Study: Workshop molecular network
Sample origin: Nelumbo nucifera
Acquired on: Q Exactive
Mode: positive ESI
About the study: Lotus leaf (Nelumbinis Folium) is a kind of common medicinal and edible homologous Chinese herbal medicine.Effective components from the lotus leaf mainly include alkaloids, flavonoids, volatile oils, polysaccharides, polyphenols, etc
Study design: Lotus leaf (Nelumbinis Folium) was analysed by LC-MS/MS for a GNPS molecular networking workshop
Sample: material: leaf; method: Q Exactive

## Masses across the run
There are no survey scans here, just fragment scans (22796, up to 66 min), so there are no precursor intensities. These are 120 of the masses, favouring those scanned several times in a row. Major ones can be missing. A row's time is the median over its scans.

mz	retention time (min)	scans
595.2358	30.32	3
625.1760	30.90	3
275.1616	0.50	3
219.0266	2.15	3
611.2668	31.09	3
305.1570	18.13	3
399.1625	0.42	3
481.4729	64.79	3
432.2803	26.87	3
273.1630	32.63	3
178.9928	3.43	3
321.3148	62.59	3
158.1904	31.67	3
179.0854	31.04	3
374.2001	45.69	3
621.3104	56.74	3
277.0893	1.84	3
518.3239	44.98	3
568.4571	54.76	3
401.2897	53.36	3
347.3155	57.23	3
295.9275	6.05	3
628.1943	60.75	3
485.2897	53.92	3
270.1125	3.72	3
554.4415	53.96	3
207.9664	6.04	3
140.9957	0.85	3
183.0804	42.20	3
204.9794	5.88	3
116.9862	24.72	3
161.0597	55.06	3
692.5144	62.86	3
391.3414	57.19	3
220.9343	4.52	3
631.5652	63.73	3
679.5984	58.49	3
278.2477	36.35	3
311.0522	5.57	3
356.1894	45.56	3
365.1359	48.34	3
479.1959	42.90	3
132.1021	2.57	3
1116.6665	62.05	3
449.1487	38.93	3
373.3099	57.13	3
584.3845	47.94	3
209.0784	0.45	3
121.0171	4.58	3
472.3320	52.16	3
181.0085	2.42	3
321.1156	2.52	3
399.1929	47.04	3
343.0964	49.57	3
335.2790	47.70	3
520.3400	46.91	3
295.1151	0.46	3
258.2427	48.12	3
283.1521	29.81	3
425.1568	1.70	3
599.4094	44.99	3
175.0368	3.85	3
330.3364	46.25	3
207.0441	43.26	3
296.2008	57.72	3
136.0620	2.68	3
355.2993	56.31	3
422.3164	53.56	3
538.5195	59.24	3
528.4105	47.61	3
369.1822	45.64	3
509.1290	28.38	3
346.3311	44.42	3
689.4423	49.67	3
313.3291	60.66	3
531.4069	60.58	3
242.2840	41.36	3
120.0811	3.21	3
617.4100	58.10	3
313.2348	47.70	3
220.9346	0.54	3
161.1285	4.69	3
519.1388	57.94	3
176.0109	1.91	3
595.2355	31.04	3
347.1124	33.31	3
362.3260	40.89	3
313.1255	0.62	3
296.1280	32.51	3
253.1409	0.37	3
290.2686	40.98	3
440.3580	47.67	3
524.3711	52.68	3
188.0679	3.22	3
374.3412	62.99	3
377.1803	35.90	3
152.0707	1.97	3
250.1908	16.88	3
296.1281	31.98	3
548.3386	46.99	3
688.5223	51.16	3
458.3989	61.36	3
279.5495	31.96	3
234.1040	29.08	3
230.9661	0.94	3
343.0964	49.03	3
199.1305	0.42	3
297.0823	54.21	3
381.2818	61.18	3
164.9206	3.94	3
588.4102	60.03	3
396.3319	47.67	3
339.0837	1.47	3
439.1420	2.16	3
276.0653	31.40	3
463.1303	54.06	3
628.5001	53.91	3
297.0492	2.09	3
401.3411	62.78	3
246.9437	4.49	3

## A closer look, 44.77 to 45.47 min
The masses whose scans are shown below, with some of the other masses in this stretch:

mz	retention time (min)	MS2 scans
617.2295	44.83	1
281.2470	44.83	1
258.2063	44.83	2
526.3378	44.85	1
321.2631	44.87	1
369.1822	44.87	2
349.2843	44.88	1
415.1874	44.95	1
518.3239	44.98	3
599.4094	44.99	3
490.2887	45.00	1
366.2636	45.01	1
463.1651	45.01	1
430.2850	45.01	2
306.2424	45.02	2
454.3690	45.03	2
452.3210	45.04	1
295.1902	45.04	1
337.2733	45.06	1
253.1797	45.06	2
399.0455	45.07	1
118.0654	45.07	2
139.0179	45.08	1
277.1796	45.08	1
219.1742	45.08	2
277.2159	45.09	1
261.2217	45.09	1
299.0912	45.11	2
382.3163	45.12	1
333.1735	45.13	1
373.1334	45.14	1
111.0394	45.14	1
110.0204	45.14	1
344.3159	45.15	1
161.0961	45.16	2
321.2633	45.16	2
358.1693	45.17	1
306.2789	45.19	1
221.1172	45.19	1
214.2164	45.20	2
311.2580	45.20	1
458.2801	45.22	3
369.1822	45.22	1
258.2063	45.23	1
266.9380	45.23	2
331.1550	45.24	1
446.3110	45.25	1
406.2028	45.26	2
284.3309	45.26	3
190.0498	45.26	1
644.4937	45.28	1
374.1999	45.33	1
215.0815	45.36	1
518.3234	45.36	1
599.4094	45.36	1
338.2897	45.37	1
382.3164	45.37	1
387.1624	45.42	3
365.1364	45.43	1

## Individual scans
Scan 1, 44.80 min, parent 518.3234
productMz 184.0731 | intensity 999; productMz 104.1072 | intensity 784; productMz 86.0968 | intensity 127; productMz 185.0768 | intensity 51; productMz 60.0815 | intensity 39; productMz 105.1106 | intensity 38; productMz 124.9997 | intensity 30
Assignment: Fragments are those of a lysophosphatidylcholine. Mass fits LPC 18:3, C26H48NO7P, as [M+H]+.
Peak formulas, by exact mass: 184.0731 = C5H15NO4P+; 104.1072 = C5H14NO+; 86.0968 = C5H12N+

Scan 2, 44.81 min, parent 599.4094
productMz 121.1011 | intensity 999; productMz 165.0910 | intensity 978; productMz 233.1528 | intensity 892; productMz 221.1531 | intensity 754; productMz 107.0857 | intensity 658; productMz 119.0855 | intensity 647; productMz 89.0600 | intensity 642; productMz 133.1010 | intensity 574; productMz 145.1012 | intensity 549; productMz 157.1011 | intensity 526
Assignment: Tentative composition C40H55O4+.
Peak formulas, by exact mass: 221.1531 = C14H21O2+; 165.0910 = C10H13O2+; 157.1011 = C12H13+; 145.1012 = C11H13+; 133.1010 = C10H13+; 121.1011 = C9H13+; 119.0855 = C9H11+; 107.0857 = C8H11+

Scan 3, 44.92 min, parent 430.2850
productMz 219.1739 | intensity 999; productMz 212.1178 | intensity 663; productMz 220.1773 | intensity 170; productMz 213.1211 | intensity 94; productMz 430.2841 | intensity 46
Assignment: Tentative composition C28H36N3O+.
Peak formulas, by exact mass: 430.2841 = precursor; 219.1739 = C15H23O+; 212.1178 = C13H14N3+
Chance of each structure for C28H35N3O [M+H]+: 0.13 CC(C)(C)c1cc(CNC(=Nc2ccccc2)Nc2ccccc2)cc(C(C)(C)C)c1O (in silico); 0.87 not listed

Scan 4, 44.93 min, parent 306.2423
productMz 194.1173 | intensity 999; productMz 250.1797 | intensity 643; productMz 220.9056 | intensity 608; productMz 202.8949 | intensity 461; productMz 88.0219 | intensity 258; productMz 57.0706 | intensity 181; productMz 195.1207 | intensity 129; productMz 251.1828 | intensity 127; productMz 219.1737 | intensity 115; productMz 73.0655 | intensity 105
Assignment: Composition C19H32NO2+; not identified further.
Peak formulas, by exact mass: 250.1797 = C15H24NO2+ (loss of C4H8); 219.1737 = C15H23O+ (loss of C4H9NO); 194.1173 = C11H16NO2+; 73.0655 = C4H9O+; 57.0706 = C4H9+

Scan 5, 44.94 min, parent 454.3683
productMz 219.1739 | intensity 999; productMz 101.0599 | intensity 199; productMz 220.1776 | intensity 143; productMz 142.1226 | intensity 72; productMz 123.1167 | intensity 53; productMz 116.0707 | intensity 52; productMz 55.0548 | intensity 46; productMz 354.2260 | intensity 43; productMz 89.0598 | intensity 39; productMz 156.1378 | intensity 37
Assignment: Ranked ion formulas (unconfirmed): C30H48NO2+ 0.81. If C30H48NO2+: assigned product ions: 219.1739 C15H23O+, 142.1226 C8H16NO+, 123.1167 C9H15+, 116.0707 C5H10NO2+, 101.0599 C5H9O2+, 55.0548 C4H7+.

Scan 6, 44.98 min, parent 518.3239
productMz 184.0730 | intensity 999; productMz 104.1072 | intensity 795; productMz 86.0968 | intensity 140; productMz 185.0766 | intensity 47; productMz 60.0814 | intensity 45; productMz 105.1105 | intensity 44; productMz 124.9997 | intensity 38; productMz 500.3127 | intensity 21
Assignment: Lipid: LPC 18:3 (C26H48NO7P, [M+H]+).
Peak formulas, by exact mass: 184.0730 = C5H15NO4P+; 104.1072 = C5H14NO+; 86.0968 = C5H12N+; 60.0814 = C3H10N+

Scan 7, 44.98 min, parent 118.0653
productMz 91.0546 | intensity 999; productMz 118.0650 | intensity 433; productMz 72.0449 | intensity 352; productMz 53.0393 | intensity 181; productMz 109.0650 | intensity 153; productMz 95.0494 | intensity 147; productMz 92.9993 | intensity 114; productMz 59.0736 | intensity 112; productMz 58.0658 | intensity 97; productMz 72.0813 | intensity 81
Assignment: Composition C8H8N+; not identified further.
Peak formulas, by exact mass: 118.0650 = precursor; 91.0546 = C7H7+ (loss of HCN); 53.0393 = C4H5+ (loss of C4H3N)

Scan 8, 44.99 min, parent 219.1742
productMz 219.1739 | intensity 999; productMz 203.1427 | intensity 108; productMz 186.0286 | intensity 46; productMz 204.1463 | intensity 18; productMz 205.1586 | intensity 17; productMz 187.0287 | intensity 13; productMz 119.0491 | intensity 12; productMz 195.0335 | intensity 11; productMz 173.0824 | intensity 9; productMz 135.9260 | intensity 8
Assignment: Composition C15H23O+; not identified further.
Peak formulas, by exact mass: 219.1739 = precursor; 205.1586 = C14H21O+ (loss of CH2); 203.1427 = C14H19O+ (loss of CH4); 119.0491 = C8H7O+
Chance of each structure for C15H22O [M+H]+: 0.06 CC=CC1CC=C2C(CCC(C)C2C=O)C1; 0.06 C=C1CC2OC2C(C)=CCC2C1CC2(C)C; 0.05 C=C(C)C1(CCC=C=O)CCC(C)=CC1C; 0.83 not listed

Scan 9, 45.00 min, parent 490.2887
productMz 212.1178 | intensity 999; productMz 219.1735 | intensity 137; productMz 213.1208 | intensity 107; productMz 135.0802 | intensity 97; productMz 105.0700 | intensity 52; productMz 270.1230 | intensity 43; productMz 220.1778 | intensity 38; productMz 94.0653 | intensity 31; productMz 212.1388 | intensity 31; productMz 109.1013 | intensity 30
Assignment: Low-mass fragments fit 135.0802 C9H11O+, 105.0700 C8H9+.

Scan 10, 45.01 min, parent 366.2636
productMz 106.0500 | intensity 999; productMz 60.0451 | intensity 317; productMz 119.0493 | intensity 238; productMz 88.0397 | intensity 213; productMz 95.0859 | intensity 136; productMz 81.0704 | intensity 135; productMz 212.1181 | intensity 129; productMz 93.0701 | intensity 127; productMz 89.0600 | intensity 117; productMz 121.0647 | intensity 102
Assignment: Likely formula C21H35NO4 ([M+H]+, ion C21H36NO4+). Likely class: Carboxylic acids and derivatives.
Peak formulas, by exact mass: 121.0647 = C8H9O+; 119.0493 = C8H7O+; 106.0500 = C3H8NO3+; 95.0859 = C7H11+; 93.0701 = C7H9+; 88.0397 = C3H6NO2+; 81.0704 = C6H9+; 60.0451 = C2H6NO+

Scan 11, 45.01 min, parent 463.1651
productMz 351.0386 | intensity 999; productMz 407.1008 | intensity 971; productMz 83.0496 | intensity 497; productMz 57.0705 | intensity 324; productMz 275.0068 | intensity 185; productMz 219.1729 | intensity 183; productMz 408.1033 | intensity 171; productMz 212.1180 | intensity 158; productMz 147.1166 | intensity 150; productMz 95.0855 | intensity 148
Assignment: Likely formula C20H32O8P2 ([M+H]+, ion C20H33O8P2+).

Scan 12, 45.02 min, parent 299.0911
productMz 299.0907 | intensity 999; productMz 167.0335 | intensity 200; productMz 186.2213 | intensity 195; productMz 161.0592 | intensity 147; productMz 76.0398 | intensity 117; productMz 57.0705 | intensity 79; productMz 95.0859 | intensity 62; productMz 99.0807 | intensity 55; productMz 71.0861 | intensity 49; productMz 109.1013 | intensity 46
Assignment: Tentative composition C17H15O5+. The call may need more than this one scan.

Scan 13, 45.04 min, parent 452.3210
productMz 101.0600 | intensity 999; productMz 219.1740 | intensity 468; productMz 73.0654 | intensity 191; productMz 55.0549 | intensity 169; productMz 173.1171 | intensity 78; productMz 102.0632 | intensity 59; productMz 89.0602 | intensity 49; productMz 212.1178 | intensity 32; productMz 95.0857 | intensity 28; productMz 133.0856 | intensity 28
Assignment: Ranked ion formulas (unconfirmed): C22H46NO8+ 0.72. Top candidate: [M+NH4]+ of C22H42O8. If C22H46NO8+: fragments: 219.1740 C15H23O+, 173.1171 C9H17O3+, 101.0600 C5H9O2+, 89.0602 C4H9O2+, 73.0654 C4H9O+, 55.0549 C4H7+.

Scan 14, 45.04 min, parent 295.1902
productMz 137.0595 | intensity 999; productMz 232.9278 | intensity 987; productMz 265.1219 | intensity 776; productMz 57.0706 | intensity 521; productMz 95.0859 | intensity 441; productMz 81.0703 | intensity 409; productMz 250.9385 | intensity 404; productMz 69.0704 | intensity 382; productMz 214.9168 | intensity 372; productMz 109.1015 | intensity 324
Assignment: Likely formula C17H26O4 ([M+H]+, ion C17H27O4+).
Peak formulas, by exact mass: 137.0595 = C8H9O2+; 109.1015 = C8H13+; 95.0859 = C7H11+; 81.0703 = C6H9+; 69.0704 = C5H9+; 57.0706 = C4H9+
Chance of each structure for C17H26O4 [M+H]+: 0.07 6-Gingerol, CCCCCC(O)CC(=O)CCc1ccc(O)c(OC)c1; 0.05 Nordihydrocapsiate, COc1cc(COC(=O)CCCCCC(C)C)ccc1O; 0.88 not listed

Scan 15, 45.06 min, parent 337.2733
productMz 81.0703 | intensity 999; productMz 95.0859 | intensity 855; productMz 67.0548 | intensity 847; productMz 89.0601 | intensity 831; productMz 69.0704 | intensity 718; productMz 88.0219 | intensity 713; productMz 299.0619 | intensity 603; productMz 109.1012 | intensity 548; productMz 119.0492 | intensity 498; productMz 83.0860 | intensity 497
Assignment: Likely the lipid MG 18:2 (C21H38O4, [M+H-H2O]+).
Peak formulas, by exact mass: 119.0492 = C8H7O+; 109.1012 = C8H13+; 95.0859 = C7H11+; 83.0860 = C6H11+; 81.0703 = C6H9+; 69.0704 = C5H9+; 67.0548 = C5H7+

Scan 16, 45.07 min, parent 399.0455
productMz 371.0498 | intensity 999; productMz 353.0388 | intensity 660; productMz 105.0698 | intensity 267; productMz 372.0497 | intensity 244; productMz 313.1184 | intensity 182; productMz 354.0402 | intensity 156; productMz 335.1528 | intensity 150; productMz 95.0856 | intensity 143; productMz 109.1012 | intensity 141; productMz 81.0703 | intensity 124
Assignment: Low-mass fragments fit 109.1012 C8H13+, 105.0698 C8H9+, 95.0856 C7H11+, 81.0703 C6H9+.

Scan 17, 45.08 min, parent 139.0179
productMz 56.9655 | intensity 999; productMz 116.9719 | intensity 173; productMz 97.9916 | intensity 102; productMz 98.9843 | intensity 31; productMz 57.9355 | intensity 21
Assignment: Reads as inorganic or metal-containing ion.

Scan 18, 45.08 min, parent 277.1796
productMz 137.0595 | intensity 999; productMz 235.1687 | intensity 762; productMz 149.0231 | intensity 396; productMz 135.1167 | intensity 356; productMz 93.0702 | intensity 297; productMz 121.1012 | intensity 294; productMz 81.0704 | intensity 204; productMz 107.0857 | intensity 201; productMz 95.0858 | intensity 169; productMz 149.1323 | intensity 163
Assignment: Likely formula C17H24O3 ([M+H]+, ion C17H25O3+).
Peak formulas, by exact mass: 235.1687 = C15H23O2+ (loss of C2H2O); 149.1323 = C11H17+; 149.0231 = C8H5O3+; 137.0595 = C8H9O2+; 135.1167 = C10H15+; 121.1012 = C9H13+; 107.0857 = C8H11+; 95.0858 = C7H11+; 93.0702 = C7H9+; 81.0704 = C6H9+

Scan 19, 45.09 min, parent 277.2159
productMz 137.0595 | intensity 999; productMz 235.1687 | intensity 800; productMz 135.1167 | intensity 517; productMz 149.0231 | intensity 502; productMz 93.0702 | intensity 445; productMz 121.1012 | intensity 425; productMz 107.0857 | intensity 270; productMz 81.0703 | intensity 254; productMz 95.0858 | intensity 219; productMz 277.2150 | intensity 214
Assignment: Composition C18H29O2+; not identified further.
Peak formulas, by exact mass: 277.2150 = precursor; 235.1687 = C15H23O2+ (loss of C3H6); 137.0595 = C8H9O2+; 135.1167 = C10H15+; 121.1012 = C9H13+; 107.0857 = C8H11+; 95.0858 = C7H11+; 93.0702 = C7H9+; 81.0703 = C6H9+

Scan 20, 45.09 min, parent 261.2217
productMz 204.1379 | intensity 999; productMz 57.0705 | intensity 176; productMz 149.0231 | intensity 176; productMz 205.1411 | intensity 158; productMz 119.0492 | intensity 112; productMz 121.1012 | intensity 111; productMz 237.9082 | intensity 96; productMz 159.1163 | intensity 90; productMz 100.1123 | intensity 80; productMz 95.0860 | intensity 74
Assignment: Composition C18H29O+; not identified further. Much of the strong signal is not assigned to this ion.

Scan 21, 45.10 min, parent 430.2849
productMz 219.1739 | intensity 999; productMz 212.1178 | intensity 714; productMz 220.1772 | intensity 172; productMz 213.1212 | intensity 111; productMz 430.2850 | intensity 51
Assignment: Tentative composition C28H36N3O+.
Peak formulas, by exact mass: 430.2850 = precursor; 219.1739 = C15H23O+; 212.1178 = C13H14N3+
Chance of each structure for C28H35N3O [M+H]+: 0.13 CC(C)(C)c1cc(CNC(=Nc2ccccc2)Nc2ccccc2)cc(C(C)(C)C)c1O (in silico); 0.87 not listed

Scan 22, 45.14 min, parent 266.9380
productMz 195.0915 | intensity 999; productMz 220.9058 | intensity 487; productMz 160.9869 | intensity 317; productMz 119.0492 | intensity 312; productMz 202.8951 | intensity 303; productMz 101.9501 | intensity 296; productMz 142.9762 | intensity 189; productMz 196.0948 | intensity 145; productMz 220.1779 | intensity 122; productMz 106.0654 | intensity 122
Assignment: No confident match or formula.

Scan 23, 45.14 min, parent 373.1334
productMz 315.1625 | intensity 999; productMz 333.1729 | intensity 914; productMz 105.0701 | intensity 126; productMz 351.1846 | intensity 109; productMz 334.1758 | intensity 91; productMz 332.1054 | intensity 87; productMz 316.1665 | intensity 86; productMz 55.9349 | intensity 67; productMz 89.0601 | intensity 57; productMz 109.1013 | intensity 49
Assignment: Low-mass fragments fit 105.0701 C8H9+, 89.0601 C4H9O2+.

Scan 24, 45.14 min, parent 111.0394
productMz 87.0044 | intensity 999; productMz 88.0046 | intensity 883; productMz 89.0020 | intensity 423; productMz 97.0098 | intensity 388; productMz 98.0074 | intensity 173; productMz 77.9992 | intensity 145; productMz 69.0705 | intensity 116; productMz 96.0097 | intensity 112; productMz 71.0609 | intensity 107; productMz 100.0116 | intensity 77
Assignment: Unknown.

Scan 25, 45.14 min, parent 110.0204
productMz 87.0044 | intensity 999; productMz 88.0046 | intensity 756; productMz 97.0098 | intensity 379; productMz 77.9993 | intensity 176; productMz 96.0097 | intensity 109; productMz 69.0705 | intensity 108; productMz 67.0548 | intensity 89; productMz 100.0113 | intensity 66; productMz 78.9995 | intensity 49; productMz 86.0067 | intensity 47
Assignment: Reads as inorganic or metal-containing ion.

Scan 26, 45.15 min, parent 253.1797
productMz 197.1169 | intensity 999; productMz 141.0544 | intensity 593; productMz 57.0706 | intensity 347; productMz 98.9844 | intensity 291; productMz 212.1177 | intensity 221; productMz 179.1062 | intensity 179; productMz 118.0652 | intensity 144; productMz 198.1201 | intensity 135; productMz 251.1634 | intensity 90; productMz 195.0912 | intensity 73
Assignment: Likely formula C15H24O3 ([M+H]+, ion C15H25O3+).
Peak formulas, by exact mass: 197.1169 = C11H17O3+ (loss of C4H8); 179.1062 = C11H15O2+ (loss of C4H10O); 141.0544 = C7H9O3+; 57.0706 = C4H9+

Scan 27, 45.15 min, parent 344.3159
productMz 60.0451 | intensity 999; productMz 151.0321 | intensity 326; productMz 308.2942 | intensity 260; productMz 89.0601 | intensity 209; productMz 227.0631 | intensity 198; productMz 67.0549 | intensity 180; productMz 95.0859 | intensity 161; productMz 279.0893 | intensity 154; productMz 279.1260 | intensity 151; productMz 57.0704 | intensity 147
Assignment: Composition C20H42NO3+; not identified further.
Peak formulas, by exact mass: 308.2942 = C20H38NO+ (loss of 2 H2O); 95.0859 = C7H11+; 67.0549 = C5H7+; 60.0451 = C2H6NO+; 57.0704 = C4H9+

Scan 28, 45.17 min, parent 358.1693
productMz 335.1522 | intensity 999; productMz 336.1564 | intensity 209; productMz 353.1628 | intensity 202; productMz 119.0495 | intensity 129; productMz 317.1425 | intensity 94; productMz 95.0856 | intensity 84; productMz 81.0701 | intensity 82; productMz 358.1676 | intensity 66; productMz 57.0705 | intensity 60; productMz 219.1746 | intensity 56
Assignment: Low-mass fragments fit 95.0856 C7H11+, 81.0701 C6H9+.

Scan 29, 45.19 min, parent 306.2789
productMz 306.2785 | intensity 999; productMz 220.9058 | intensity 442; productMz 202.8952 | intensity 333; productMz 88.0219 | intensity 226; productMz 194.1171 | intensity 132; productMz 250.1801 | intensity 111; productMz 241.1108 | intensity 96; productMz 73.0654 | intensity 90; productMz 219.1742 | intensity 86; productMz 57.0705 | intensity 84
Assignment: Low-mass fragments fit 73.0654 C4H9O+.

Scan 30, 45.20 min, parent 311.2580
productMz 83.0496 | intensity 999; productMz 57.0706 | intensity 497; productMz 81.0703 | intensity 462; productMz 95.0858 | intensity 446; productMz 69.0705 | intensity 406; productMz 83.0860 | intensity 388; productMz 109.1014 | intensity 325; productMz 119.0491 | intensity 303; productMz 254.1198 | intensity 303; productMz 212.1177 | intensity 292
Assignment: Likely formula C19H34O3 ([M+H]+, ion C19H35O3+).
Peak formulas, by exact mass: 119.0491 = C8H7O+; 109.1014 = C8H13+; 95.0858 = C7H11+; 83.0860 = C6H11+; 83.0496 = C5H7O+; 81.0703 = C6H9+; 69.0705 = C5H9+; 57.0706 = C4H9+
Chance of each structure for C19H34O3 [M+H]+: 0.44 S-Methoprene, COC(C)(C)CCCC(C)CC=CC(C)=CC(=O)OC(C)C; 0.56 not listed

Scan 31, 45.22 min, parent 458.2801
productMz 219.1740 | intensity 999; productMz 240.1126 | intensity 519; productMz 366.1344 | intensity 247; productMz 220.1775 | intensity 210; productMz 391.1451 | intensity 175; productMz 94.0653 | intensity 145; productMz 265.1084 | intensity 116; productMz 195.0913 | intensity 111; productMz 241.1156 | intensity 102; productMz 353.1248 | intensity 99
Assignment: Low-mass fragments fit 94.0653 C6H8N+. Ranked ion formulas (unconfirmed): C29H36N3O2+ 0.33.

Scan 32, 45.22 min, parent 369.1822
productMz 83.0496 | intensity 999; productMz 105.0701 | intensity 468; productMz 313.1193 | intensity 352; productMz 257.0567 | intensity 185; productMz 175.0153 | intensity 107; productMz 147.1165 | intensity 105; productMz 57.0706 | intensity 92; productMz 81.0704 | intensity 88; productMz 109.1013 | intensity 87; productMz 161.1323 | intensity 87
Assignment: Mass differences fit C4H8 to 313.1193. Low-mass fragments fit 161.1323 C12H17+, 109.1013 C8H13+, 105.0701 C8H9+, 83.0496 C5H7O+, 81.0704 C6H9+.

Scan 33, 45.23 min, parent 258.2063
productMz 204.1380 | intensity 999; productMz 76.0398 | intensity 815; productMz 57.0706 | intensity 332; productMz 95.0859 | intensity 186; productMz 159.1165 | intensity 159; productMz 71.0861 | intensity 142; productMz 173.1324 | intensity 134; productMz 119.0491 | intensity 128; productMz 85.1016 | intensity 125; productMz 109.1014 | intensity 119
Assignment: Composition C14H28NO3+; not identified further.
Peak formulas, by exact mass: 173.1324 = C13H17+; 159.1165 = C12H15+; 119.0491 = C8H7O+; 109.1014 = C8H13+; 95.0859 = C7H11+; 85.1016 = C6H13+; 76.0398 = C2H6NO2+; 71.0861 = C5H11+; 57.0706 = C4H9+

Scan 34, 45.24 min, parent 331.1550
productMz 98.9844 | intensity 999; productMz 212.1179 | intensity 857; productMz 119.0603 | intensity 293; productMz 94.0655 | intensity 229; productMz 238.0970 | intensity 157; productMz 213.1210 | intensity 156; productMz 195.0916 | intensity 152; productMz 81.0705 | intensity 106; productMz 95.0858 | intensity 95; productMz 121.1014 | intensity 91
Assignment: Tentative composition C20H19N4O+. Likely class: Benzene and substituted derivatives.
Peak formulas, by exact mass: 238.0970 = C14H12N3O+ (loss of C6H7N); 212.1179 = C13H14N3+; 195.0916 = C13H11N2+; 121.1014 = C9H13+; 119.0603 = C7H7N2+; 95.0858 = C7H11+; 94.0655 = C6H8N+; 81.0705 = C6H9+
Chance of each structure for C20H18N4O [M+H]+: 0.33 1-(N,N'-diphenylcarbamimidoyl)-3-phenylurea, O=C(NC(=Nc1ccccc1)Nc1ccccc1)Nc1ccccc1; 0.67 not listed

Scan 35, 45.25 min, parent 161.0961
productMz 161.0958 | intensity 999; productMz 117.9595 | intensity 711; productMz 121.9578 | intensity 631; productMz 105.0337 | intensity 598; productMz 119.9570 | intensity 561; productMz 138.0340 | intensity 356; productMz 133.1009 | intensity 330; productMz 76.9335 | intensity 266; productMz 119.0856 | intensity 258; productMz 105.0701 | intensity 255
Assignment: Tentative composition C11H13O+. The call may need more than this one scan. Much of the strong signal is not assigned to this ion.

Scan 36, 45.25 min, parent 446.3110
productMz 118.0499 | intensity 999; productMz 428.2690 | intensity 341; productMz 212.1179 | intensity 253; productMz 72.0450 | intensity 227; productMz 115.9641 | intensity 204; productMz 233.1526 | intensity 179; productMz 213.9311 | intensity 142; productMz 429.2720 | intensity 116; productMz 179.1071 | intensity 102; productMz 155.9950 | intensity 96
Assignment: Tentative composition C23H44NO7+.
Peak formulas, by exact mass: 179.1071 = C11H15O2+

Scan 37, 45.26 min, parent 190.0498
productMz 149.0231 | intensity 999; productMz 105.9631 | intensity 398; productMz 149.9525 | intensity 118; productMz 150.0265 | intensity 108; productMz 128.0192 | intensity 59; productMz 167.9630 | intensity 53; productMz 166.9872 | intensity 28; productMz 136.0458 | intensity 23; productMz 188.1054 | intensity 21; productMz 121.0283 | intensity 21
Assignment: Tentative composition C10H8NO3+.
Peak formulas, by exact mass: 149.0231 = C8H5O3+ (loss of C2H3N)

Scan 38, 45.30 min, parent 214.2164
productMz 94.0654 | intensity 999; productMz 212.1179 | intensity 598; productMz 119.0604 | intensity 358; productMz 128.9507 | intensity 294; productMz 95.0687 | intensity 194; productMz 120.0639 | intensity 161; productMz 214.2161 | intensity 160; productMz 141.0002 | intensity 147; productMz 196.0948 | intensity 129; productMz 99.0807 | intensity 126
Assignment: Tentative composition C13H28NO+.

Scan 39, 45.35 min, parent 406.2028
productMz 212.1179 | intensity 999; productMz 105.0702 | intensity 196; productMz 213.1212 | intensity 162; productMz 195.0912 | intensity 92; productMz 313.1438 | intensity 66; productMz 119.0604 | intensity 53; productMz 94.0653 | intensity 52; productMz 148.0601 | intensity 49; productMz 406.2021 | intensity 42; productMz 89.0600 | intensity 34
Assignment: Composition C26H24N5+; not identified further. Likely class: Benzene and substituted derivatives.
Peak formulas, by exact mass: 406.2021 = precursor; 212.1179 = C13H14N3+; 195.0912 = C13H11N2+; 119.0604 = C7H7N2+; 105.0702 = C8H9+; 94.0653 = C6H8N+

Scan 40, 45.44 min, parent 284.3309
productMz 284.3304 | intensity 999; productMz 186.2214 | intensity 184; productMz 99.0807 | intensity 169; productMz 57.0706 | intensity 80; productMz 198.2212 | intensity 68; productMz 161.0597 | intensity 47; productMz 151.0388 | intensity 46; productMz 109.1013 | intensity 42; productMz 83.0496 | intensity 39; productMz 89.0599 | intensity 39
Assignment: Tentative composition C19H42N+.

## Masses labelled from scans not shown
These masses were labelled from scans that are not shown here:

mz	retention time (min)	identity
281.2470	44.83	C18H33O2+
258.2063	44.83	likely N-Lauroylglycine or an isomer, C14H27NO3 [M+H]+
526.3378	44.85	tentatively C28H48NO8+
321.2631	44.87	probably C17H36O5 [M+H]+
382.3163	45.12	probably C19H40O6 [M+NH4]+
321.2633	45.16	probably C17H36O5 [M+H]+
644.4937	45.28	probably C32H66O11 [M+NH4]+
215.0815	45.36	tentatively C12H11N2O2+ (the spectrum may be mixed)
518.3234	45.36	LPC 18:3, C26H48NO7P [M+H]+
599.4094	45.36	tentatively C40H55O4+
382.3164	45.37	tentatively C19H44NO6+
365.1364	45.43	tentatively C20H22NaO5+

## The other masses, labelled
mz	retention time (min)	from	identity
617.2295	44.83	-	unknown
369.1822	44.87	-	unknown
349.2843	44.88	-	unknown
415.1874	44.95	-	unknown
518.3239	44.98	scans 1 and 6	LPC 18:3, C26H48NO7P [M+H]+
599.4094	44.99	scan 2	tentatively C40H55O4+
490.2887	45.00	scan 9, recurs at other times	unknown (perhaps background, or a peak's tail)
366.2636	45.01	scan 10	probably C21H35NO4 [M+H]+
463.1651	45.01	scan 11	probably C20H32O8P2 [M+H]+
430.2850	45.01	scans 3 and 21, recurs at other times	tentatively C28H36N3O+ (perhaps background, or a peak's tail)
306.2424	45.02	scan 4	C19H32NO2+
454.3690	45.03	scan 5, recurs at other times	unknown (perhaps background, or a peak's tail)
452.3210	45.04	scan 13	unknown
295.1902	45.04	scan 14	probably C17H26O4 [M+H]+
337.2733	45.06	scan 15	likely MG 18:2, C21H38O4 [M+H-H2O]+
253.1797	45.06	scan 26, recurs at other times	probably C15H24O3 [M+H]+ (perhaps background, or a peak's tail)
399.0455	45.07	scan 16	unknown
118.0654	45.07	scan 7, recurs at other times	C8H8N+ (perhaps background, or a peak's tail)
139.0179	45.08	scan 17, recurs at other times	probably an inorganic or metal-containing ion (perhaps background, or a peak's tail)
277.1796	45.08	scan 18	probably C17H24O3 [M+H]+
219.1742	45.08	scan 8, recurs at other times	C15H23O+ (perhaps background, or a peak's tail)
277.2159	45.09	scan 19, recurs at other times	C18H29O2+ (perhaps background, or a peak's tail)
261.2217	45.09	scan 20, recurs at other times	probably C18H29O+ (the spectrum may be mixed) (perhaps background, or a peak's tail)
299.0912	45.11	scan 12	tentatively C17H15O5+
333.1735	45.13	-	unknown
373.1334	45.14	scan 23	unknown
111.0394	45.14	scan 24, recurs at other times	unknown (perhaps background, or a peak's tail)
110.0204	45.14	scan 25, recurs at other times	probably an inorganic or metal-containing ion (perhaps background, or a peak's tail)
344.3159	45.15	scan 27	C20H42NO3+
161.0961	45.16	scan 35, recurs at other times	tentatively C11H13O+ (the spectrum may be mixed) (perhaps background, or a peak's tail)
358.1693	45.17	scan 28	unknown
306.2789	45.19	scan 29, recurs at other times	unknown (perhaps background, or a peak's tail)
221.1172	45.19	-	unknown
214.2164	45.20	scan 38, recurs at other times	tentatively C13H28NO+ (perhaps background, or a peak's tail)
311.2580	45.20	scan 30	probably C19H34O3 [M+H]+
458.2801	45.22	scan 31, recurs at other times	unknown (perhaps background, or a peak's tail)
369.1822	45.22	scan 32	unknown
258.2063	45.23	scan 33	C14H28NO3+
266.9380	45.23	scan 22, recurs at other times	unknown (perhaps background, or a peak's tail)
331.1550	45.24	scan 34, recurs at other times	tentatively C20H19N4O+ (perhaps background, or a peak's tail)
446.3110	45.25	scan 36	tentatively C23H44NO7+
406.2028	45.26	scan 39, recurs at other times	C26H24N5+ (perhaps background, or a peak's tail)
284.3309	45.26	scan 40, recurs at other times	tentatively C19H42N+ (perhaps background, or a peak's tail)
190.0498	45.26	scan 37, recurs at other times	tentatively C10H8NO3+ (perhaps background, or a peak's tail)
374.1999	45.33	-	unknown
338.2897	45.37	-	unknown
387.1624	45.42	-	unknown